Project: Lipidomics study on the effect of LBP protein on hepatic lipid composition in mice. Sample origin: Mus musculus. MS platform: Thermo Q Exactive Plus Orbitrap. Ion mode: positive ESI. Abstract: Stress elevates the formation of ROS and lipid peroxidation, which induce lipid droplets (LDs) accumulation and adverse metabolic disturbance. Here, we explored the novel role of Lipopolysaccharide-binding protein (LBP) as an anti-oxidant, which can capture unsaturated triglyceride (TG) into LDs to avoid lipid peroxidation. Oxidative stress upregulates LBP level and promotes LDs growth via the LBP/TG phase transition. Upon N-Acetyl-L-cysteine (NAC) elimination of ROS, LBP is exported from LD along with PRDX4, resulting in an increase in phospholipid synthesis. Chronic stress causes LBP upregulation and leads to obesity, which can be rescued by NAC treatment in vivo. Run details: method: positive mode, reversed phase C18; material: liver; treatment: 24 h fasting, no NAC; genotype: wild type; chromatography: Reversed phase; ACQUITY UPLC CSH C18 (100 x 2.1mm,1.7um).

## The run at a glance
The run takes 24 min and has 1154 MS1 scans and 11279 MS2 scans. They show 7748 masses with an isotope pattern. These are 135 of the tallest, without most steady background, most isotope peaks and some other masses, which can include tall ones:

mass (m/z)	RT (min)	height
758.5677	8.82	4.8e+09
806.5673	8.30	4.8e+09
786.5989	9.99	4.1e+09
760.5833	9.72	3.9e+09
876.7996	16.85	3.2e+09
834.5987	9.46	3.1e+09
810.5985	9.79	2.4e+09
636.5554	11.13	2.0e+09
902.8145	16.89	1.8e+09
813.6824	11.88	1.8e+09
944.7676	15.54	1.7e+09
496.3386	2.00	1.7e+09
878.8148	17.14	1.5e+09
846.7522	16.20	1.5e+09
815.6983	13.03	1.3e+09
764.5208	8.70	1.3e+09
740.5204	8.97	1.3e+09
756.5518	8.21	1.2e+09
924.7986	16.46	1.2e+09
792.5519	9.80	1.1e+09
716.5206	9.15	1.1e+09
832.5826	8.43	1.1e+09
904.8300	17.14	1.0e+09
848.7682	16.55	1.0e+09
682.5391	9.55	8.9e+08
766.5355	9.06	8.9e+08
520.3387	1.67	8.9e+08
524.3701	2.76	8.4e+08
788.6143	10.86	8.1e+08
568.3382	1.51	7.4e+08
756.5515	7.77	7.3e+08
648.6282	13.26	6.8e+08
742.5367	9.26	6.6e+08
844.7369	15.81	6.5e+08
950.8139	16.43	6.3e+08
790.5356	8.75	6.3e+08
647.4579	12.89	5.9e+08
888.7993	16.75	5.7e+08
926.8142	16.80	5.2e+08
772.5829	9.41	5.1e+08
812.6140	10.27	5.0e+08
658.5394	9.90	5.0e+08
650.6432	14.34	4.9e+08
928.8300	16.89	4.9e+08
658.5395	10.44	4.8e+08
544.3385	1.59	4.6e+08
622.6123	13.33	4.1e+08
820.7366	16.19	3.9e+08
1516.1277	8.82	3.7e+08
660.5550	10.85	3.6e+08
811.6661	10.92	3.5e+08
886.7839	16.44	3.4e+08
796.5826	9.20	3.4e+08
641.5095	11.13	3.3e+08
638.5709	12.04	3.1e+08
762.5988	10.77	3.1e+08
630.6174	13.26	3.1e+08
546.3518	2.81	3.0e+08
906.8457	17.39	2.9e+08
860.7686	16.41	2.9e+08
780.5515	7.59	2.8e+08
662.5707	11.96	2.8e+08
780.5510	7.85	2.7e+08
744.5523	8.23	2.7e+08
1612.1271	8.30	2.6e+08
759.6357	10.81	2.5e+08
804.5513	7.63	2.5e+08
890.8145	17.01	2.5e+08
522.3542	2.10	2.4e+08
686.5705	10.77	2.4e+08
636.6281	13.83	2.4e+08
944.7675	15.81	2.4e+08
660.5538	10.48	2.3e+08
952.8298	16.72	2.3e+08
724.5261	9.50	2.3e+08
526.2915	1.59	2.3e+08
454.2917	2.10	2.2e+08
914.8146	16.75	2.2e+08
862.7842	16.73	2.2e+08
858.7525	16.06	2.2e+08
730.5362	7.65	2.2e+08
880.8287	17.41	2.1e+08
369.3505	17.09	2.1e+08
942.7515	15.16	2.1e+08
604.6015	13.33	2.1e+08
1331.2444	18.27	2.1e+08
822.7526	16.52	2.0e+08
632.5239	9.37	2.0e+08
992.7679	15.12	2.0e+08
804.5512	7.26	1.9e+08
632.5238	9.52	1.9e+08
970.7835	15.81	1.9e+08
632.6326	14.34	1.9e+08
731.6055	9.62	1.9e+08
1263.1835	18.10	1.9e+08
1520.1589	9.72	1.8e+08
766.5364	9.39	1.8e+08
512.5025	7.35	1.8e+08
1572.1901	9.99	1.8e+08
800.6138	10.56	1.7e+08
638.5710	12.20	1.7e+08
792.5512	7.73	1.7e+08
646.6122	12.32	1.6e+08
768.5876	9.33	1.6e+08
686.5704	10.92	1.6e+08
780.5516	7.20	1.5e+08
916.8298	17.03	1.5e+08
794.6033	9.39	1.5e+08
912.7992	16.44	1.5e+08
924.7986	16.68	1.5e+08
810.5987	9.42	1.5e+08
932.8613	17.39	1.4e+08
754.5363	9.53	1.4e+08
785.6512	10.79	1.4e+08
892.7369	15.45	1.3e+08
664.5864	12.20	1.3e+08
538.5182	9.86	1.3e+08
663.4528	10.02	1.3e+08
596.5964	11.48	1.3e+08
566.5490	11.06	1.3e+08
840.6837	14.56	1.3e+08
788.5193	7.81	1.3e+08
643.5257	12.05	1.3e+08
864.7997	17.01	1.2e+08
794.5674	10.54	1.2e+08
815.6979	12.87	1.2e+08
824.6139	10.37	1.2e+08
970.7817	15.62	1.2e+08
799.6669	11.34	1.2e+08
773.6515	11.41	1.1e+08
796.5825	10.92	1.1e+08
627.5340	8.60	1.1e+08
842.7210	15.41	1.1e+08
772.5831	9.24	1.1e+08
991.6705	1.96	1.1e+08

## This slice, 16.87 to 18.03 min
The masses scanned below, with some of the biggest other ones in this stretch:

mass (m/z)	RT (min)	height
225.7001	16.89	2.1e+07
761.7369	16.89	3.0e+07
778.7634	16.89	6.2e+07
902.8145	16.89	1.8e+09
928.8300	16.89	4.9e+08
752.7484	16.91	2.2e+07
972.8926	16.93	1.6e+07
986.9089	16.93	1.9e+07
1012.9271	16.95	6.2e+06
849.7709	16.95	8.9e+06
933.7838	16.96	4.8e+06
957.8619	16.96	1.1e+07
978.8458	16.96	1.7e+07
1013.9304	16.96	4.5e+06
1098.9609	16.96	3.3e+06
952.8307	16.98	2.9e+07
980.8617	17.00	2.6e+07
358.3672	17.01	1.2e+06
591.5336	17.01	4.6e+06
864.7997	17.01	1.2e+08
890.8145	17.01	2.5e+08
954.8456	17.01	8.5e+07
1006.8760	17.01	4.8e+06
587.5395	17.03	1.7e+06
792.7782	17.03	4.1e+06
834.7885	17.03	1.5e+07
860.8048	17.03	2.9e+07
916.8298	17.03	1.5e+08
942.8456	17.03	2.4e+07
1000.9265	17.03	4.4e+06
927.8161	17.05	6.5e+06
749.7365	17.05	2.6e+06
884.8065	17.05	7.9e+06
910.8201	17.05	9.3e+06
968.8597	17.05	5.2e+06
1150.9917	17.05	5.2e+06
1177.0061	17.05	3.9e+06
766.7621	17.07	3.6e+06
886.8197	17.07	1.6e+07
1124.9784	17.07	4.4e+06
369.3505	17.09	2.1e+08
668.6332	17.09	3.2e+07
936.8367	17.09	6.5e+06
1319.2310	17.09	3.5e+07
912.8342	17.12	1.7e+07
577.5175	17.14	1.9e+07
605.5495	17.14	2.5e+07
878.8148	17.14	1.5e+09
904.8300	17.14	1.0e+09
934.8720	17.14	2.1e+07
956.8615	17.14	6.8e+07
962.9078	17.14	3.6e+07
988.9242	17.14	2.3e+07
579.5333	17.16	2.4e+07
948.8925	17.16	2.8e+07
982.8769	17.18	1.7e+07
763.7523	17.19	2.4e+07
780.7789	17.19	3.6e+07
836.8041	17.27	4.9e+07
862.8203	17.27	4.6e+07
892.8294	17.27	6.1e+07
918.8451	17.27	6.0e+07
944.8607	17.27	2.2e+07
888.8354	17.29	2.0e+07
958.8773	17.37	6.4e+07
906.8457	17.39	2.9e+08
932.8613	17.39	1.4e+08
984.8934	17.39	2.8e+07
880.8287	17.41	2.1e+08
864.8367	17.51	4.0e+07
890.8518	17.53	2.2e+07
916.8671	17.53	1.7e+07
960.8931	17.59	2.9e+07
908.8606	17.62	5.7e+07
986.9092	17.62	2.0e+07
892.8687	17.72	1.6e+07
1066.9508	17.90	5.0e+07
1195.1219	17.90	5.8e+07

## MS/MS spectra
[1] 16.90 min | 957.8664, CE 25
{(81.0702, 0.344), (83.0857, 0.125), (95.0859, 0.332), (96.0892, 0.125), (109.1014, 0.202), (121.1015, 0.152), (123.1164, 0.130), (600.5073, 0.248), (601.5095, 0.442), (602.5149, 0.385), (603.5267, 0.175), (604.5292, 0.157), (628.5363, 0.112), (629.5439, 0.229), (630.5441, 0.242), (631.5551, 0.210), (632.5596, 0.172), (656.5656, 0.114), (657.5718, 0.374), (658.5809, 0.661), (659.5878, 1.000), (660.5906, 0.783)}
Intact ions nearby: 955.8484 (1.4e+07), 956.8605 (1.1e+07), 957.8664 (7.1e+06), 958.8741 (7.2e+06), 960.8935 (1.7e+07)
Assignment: Tentative composition C61H114NO6+. What was isolated is the M+1 isotope of that ion. (p = 0.84)

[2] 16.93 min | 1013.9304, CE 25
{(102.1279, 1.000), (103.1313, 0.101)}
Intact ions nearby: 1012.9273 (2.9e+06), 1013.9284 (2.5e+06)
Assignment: Tentative composition C65H122NO6+. (p = 0.86) Likely class: Glycerolipids. What was isolated is the M+1 isotope of that ion.

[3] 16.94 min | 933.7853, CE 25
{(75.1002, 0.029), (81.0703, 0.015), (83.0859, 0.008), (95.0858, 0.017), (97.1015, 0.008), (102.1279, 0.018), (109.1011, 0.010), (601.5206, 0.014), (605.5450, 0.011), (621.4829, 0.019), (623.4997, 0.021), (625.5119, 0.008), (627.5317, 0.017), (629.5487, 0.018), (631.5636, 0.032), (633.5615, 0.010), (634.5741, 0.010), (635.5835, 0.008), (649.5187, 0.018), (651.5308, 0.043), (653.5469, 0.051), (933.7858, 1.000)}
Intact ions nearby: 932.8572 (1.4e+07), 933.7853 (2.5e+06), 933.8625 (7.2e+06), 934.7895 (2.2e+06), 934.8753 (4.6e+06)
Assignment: Tentative composition C59H106NaO6+.

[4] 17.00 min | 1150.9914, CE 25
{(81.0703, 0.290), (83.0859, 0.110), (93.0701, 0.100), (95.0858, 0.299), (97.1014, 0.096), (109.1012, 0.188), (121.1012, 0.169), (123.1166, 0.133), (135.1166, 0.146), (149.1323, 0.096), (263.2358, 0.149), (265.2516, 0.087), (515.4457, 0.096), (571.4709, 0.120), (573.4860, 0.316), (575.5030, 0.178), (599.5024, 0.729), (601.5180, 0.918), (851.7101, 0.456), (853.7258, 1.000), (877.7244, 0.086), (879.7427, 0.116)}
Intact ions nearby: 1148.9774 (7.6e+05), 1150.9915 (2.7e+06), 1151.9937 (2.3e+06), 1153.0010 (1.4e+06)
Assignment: By mass alone: 135.1166 C10H15+, 121.1012 C9H13+, 109.1012 C8H13+, 95.0858 C7H11+, 81.0703 C6H9+. No confident formula. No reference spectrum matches. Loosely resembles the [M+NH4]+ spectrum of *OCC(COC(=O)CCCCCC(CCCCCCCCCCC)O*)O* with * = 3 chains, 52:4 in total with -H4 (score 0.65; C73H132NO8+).

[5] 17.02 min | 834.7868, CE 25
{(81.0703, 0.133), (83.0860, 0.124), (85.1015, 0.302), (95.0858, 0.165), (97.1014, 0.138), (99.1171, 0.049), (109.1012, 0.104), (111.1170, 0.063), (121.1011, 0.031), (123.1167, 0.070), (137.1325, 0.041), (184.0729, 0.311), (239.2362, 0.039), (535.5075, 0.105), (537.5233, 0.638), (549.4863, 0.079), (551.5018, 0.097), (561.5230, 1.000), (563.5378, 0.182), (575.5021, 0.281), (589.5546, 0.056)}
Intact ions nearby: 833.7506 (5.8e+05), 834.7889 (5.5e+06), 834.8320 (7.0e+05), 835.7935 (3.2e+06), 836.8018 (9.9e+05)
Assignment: By mass alone: 97.1014 C7H13+, 95.0858 C7H11+, 85.1015 C6H13+, 83.0860 C6H11+, 81.0703 C6H9+. No confident formula. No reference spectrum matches.

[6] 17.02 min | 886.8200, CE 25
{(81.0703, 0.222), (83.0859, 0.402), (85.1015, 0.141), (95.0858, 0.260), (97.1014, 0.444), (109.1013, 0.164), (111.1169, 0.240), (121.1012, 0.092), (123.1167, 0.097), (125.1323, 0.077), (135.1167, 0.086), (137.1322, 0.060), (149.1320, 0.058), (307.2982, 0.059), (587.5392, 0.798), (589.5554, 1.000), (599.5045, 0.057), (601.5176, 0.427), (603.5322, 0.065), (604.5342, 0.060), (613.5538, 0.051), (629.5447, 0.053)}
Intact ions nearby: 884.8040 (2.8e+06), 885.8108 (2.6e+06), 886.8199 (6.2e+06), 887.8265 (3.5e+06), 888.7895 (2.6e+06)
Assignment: Tentative composition C57H108NO5+.

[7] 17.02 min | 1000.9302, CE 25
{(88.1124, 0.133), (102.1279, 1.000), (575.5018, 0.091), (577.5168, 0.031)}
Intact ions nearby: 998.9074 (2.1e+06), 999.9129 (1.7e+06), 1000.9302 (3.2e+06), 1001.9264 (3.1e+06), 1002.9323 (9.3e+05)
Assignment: Tentative composition C64H122NO6+. (p = 0.83)

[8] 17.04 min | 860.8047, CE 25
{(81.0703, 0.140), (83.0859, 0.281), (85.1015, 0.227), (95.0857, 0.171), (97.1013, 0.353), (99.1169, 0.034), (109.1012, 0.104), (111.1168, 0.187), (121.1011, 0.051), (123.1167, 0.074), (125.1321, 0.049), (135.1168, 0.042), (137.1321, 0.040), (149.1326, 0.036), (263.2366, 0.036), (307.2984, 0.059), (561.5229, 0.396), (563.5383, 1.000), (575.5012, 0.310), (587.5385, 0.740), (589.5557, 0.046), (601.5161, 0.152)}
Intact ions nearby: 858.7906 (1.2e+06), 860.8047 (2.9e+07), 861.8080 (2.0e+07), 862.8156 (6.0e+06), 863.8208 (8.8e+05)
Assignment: C55H106NO5+; most likely C55H102O5 as [M+NH4]+. No structure assigned. (p = 0.93)

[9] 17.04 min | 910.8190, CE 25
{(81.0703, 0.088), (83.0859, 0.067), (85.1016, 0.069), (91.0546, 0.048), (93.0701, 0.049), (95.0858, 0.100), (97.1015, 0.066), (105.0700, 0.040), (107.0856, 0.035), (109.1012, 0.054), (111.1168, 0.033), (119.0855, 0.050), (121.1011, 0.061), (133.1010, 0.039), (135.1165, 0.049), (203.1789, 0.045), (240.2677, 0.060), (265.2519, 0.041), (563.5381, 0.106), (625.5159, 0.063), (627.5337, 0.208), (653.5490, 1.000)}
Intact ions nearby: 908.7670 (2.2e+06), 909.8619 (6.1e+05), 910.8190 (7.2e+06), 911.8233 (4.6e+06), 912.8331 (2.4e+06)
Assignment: C59H108NO5+; most likely C59H104O5 as [M+NH4]+. No structure assigned. (p = 0.94) Likely class: Glycerolipids.

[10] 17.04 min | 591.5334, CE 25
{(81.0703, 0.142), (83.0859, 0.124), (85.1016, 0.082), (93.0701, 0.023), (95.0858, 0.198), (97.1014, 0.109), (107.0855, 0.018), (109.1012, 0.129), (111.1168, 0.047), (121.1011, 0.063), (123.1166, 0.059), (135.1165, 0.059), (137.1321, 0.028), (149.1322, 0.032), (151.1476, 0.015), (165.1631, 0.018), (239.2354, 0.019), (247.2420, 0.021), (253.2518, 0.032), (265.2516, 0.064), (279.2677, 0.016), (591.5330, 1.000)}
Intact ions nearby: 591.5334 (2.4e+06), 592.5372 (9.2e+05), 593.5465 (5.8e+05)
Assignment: Composition C38H71O4+; not identified further. (p = 1.00)

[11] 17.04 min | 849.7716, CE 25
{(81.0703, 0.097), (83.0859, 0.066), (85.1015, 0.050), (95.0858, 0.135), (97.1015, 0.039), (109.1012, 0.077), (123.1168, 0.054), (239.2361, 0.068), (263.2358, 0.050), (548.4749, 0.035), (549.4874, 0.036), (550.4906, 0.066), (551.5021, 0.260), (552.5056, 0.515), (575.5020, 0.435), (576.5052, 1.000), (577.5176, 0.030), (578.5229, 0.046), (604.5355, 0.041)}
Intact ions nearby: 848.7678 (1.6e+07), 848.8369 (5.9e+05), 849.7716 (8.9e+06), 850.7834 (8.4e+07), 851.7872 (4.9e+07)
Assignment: Composition C53H102NO6+; not identified further. What was isolated is the M+1 isotope of that ion.

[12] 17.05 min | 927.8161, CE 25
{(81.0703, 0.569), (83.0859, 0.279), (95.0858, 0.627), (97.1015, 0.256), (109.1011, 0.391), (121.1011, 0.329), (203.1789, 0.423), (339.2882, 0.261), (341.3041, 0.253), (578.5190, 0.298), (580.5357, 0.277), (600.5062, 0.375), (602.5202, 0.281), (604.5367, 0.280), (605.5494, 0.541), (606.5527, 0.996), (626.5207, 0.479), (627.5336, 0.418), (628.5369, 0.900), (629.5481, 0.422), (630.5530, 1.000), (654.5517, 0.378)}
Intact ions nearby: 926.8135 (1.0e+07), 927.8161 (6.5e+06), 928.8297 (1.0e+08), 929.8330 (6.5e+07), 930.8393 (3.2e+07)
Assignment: Composition C59H108NO6+; not identified further. What was isolated is the M+1 isotope of that ion.

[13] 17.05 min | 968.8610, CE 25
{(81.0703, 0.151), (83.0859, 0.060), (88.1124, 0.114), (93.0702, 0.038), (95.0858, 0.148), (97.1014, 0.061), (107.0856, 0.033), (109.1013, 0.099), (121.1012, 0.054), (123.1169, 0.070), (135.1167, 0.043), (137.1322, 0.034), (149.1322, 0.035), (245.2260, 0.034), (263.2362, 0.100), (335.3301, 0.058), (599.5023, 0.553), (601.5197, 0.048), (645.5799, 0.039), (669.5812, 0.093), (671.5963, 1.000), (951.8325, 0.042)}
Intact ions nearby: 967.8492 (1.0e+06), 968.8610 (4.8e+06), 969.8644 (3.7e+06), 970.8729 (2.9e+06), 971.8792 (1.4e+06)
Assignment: C62H114NO6+; most likely C62H110O6 as [M+NH4]+. No structure assigned. (p = 0.99) Likely class: Glycerolipids.

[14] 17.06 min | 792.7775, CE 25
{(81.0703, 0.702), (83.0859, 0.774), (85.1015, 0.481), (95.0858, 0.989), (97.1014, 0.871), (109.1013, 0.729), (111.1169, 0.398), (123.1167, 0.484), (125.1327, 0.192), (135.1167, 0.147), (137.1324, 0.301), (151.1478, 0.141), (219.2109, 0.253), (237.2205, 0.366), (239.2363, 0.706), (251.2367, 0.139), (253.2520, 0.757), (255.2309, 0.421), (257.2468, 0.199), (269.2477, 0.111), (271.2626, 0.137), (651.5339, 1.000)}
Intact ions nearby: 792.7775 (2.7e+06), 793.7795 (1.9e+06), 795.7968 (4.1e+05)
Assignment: By mass alone: 109.1013 C8H13+, 97.1014 C7H13+, 95.0858 C7H11+, 83.0859 C6H11+, 81.0703 C6H9+. No confident formula. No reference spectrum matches.

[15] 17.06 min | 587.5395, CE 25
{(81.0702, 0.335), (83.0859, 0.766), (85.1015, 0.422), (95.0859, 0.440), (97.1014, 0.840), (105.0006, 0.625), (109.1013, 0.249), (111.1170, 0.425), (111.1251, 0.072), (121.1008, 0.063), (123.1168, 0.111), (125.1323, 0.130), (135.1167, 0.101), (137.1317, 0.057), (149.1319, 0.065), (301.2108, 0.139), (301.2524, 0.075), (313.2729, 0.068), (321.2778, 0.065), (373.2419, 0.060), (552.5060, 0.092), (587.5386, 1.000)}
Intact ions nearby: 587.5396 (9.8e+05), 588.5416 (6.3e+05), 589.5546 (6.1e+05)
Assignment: Elutes with scan 8, whose fragments include this mass, so it may be a piece formed before the scan. From this scan alone: Tentative composition C39H71O3+. This ion alone may not settle the call. (p = 0.55)

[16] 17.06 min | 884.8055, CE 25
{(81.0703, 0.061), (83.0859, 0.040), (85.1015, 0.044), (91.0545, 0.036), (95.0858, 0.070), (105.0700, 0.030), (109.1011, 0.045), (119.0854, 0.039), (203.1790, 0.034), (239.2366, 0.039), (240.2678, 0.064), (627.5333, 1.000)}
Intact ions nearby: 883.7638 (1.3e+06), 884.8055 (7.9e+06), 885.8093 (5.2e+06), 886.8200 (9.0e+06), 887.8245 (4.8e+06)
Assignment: Tentative composition C57H106NO5+.

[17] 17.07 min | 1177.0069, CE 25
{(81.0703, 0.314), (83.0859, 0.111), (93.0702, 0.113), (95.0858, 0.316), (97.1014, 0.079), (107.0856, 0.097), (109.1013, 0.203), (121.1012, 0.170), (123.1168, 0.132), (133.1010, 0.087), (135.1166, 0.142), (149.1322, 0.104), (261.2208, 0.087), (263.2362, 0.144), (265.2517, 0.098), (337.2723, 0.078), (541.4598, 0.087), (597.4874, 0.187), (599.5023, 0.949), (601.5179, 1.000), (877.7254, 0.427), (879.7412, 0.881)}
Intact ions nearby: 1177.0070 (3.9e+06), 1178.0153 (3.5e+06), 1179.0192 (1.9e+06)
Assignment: By mass alone: 135.1166 C10H15+, 121.1012 C9H13+, 109.1013 C8H13+, 95.0858 C7H11+, 81.0703 C6H9+. No confident formula. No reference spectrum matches.

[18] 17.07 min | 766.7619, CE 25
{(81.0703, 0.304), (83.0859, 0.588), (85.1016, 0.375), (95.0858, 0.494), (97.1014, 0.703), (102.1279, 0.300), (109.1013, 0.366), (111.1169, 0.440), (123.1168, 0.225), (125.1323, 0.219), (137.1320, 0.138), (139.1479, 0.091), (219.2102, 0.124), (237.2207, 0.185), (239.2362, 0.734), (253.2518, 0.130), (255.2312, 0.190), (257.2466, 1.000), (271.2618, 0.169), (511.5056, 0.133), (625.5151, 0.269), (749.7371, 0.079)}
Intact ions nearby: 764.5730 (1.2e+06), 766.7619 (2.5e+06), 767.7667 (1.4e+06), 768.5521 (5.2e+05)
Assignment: Tentative composition C49H100NO4+. (p = 0.64)

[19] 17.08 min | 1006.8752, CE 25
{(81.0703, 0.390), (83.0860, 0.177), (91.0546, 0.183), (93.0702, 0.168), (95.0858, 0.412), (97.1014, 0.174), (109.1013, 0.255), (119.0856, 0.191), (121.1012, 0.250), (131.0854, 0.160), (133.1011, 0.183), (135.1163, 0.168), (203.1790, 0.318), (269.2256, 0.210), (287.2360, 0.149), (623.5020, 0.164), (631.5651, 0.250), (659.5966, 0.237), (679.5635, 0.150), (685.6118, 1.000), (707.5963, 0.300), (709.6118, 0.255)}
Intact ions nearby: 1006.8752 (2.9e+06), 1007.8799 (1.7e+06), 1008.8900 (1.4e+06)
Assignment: Composition C65H116NO6+; not identified further. (p = 0.98)

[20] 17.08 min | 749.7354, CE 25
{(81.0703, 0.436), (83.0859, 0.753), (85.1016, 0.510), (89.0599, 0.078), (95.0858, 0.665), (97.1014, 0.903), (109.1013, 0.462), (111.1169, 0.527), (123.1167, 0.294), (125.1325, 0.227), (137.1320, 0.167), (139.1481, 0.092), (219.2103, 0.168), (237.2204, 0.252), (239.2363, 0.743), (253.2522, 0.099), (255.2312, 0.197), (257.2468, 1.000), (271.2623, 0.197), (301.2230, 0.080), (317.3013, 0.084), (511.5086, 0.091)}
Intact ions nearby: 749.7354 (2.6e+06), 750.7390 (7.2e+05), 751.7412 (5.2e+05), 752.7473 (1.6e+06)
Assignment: Tentative composition C49H97O4+. (p = 0.61)

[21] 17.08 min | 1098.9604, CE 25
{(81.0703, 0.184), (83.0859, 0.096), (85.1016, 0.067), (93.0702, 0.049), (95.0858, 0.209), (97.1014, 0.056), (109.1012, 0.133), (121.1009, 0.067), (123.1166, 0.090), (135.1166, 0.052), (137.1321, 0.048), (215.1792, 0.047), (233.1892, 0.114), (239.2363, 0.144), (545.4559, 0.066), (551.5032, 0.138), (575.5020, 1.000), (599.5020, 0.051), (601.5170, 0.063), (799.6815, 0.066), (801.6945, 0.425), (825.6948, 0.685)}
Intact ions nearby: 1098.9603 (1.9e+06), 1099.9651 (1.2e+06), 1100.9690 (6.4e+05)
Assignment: By mass alone: 123.1166 C9H15+, 109.1012 C8H13+, 95.0858 C7H11+, 83.0859 C6H11+, 81.0703 C6H9+. No confident formula. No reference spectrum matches.

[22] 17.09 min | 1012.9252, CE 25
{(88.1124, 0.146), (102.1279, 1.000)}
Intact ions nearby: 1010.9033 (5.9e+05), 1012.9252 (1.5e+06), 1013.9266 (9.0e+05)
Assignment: Tentative composition C65H122NO6+. (p = 0.88)

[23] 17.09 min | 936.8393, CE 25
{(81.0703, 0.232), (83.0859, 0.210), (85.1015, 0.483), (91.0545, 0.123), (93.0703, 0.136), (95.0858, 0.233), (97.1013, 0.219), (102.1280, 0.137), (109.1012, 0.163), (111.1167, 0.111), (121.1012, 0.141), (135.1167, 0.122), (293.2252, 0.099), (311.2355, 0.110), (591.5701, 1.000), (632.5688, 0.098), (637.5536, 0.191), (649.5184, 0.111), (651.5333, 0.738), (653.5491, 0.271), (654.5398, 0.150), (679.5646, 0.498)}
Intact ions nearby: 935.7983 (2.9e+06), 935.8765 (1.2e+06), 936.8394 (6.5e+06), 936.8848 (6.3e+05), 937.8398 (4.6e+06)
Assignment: Tentative composition C61H110NO5+.

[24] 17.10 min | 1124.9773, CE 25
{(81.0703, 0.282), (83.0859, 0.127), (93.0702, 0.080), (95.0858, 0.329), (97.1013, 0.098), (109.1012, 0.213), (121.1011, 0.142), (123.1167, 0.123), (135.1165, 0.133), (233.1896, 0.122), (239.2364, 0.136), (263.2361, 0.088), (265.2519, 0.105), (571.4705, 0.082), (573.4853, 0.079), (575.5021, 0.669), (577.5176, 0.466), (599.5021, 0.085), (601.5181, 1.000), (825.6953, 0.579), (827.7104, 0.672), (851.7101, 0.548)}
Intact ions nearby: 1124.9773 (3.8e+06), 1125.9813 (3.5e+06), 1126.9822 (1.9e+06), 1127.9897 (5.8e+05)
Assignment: By mass alone: 135.1165 C10H15+, 121.1011 C9H13+, 109.1012 C8H13+, 95.0858 C7H11+, 81.0703 C6H9+. No confident formula. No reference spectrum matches.

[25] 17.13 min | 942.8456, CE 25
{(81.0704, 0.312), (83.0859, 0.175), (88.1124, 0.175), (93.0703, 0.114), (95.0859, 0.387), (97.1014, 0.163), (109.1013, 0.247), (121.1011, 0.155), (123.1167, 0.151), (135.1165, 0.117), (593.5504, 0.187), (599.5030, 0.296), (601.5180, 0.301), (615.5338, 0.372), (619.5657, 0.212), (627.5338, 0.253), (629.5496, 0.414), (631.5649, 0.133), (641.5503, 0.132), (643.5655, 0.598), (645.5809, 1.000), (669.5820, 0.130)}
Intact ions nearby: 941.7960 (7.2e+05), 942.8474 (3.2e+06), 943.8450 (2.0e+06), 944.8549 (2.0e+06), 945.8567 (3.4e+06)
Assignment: Tentative composition C60H112NO6+.

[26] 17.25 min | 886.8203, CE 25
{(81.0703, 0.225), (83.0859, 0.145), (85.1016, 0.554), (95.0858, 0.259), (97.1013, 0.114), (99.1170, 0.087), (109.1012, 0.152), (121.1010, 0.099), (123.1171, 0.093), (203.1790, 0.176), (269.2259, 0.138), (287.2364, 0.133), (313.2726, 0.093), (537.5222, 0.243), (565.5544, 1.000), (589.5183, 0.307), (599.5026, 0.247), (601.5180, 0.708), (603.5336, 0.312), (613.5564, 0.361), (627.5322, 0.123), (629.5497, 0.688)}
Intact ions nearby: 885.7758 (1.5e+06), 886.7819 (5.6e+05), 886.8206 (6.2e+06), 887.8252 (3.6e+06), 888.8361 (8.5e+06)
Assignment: Tentative composition C57H108NO5+.

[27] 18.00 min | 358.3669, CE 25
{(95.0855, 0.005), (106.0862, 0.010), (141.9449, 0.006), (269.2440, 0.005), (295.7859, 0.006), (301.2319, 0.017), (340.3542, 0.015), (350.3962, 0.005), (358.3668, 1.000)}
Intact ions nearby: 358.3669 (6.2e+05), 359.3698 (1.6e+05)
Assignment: Tentative composition C22H48NO2+.

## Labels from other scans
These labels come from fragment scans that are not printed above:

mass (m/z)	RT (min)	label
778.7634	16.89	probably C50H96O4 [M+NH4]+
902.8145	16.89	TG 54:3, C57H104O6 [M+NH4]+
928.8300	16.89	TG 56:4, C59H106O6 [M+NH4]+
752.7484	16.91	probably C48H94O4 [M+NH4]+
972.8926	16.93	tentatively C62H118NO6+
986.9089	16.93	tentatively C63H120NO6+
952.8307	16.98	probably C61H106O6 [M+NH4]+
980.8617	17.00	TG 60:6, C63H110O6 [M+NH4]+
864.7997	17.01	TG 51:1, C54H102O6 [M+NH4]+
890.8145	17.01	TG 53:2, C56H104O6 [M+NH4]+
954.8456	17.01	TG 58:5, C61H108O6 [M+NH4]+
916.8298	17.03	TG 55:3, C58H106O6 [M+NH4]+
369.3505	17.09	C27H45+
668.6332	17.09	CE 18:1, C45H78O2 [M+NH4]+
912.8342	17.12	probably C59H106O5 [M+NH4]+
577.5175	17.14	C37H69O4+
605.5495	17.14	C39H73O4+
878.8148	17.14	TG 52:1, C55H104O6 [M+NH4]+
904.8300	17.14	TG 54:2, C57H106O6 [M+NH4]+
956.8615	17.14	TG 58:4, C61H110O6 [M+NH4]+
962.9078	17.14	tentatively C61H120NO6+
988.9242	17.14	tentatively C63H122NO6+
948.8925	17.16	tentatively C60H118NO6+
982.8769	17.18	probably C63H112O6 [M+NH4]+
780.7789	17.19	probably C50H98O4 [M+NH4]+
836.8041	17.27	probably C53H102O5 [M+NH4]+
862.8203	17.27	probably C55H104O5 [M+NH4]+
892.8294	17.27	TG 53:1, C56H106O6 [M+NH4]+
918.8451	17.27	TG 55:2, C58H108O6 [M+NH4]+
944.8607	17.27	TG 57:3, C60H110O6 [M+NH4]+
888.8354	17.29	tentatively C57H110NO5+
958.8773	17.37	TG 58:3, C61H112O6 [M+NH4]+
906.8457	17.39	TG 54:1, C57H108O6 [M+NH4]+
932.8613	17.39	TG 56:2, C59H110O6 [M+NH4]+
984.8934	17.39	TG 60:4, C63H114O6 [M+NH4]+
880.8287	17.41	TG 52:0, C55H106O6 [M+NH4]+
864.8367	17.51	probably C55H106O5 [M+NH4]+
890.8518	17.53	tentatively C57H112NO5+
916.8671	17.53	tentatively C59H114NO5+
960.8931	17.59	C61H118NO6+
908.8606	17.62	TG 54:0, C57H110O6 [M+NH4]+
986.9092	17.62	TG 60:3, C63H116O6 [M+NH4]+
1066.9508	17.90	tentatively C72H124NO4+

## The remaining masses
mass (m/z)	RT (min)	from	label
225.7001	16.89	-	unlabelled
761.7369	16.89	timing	probably [M+H]+ of the molecule that gives 778.7634 (C50H96O4)
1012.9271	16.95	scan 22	tentatively C65H122NO6+
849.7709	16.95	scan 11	perhaps an isotope peak of C53H102NO6+
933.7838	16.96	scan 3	tentatively C59H106NaO6+
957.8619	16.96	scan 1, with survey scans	probably an isotope peak of 954.8456
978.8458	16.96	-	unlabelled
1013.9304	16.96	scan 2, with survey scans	probably an isotope peak of 1012.9271
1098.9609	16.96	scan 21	unlabelled
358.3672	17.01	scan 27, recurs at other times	tentatively C22H48NO2+ (perhaps background, or a peak's tail)
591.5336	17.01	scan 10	C38H71O4+
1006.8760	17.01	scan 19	C65H116NO6+
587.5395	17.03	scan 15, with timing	C39H71O3+, probably an in-source fragment of the molecule that gives 860.8048 (C55H102O5)
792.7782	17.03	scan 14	unlabelled
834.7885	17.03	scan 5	unlabelled
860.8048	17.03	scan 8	probably C55H102O5 [M+NH4]+
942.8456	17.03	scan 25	tentatively C60H112NO6+
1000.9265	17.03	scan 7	tentatively C64H122NO6+
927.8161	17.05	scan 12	perhaps an isotope peak of C59H108NO6+
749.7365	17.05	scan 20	tentatively C49H97O4+
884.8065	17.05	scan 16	tentatively C57H106NO5+
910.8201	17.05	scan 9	probably C59H104O5 [M+NH4]+
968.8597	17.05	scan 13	probably C62H110O6 [M+NH4]+
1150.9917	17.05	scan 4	unlabelled
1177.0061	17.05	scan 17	unlabelled
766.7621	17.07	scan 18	tentatively C49H100NO4+
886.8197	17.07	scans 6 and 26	tentatively C57H108NO5+
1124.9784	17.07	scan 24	unlabelled
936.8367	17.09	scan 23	tentatively C61H110NO5+
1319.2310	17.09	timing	probably [2M+NH4]+ of the molecule that gives 668.6332 (CE 18:1)
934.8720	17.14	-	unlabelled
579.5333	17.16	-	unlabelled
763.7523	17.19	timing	probably [M+H]+ of the molecule that gives 780.7789 (C50H98O4)
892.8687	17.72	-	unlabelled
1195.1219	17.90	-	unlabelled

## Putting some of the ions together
- At 16.89 min, 2 masses probably come from one molecule, C50H96O4: 778.7634 [M+NH4]+ and 761.7369 [M+H]+.
- At 17.03 min, 2 masses probably come from one molecule, C55H102O5: 860.8048 [M+NH4]+ and 587.5395 fragment.
- At 17.09 min, 2 masses probably come from one molecule, CE 18:1 (C45H78O2): 668.6332 [M+NH4]+ and 1319.2310 [2M+NH4]+.
- At 17.19 min, 2 masses probably come from one molecule, C50H98O4: 780.7789 [M+NH4]+ and 763.7523 [M+H]+.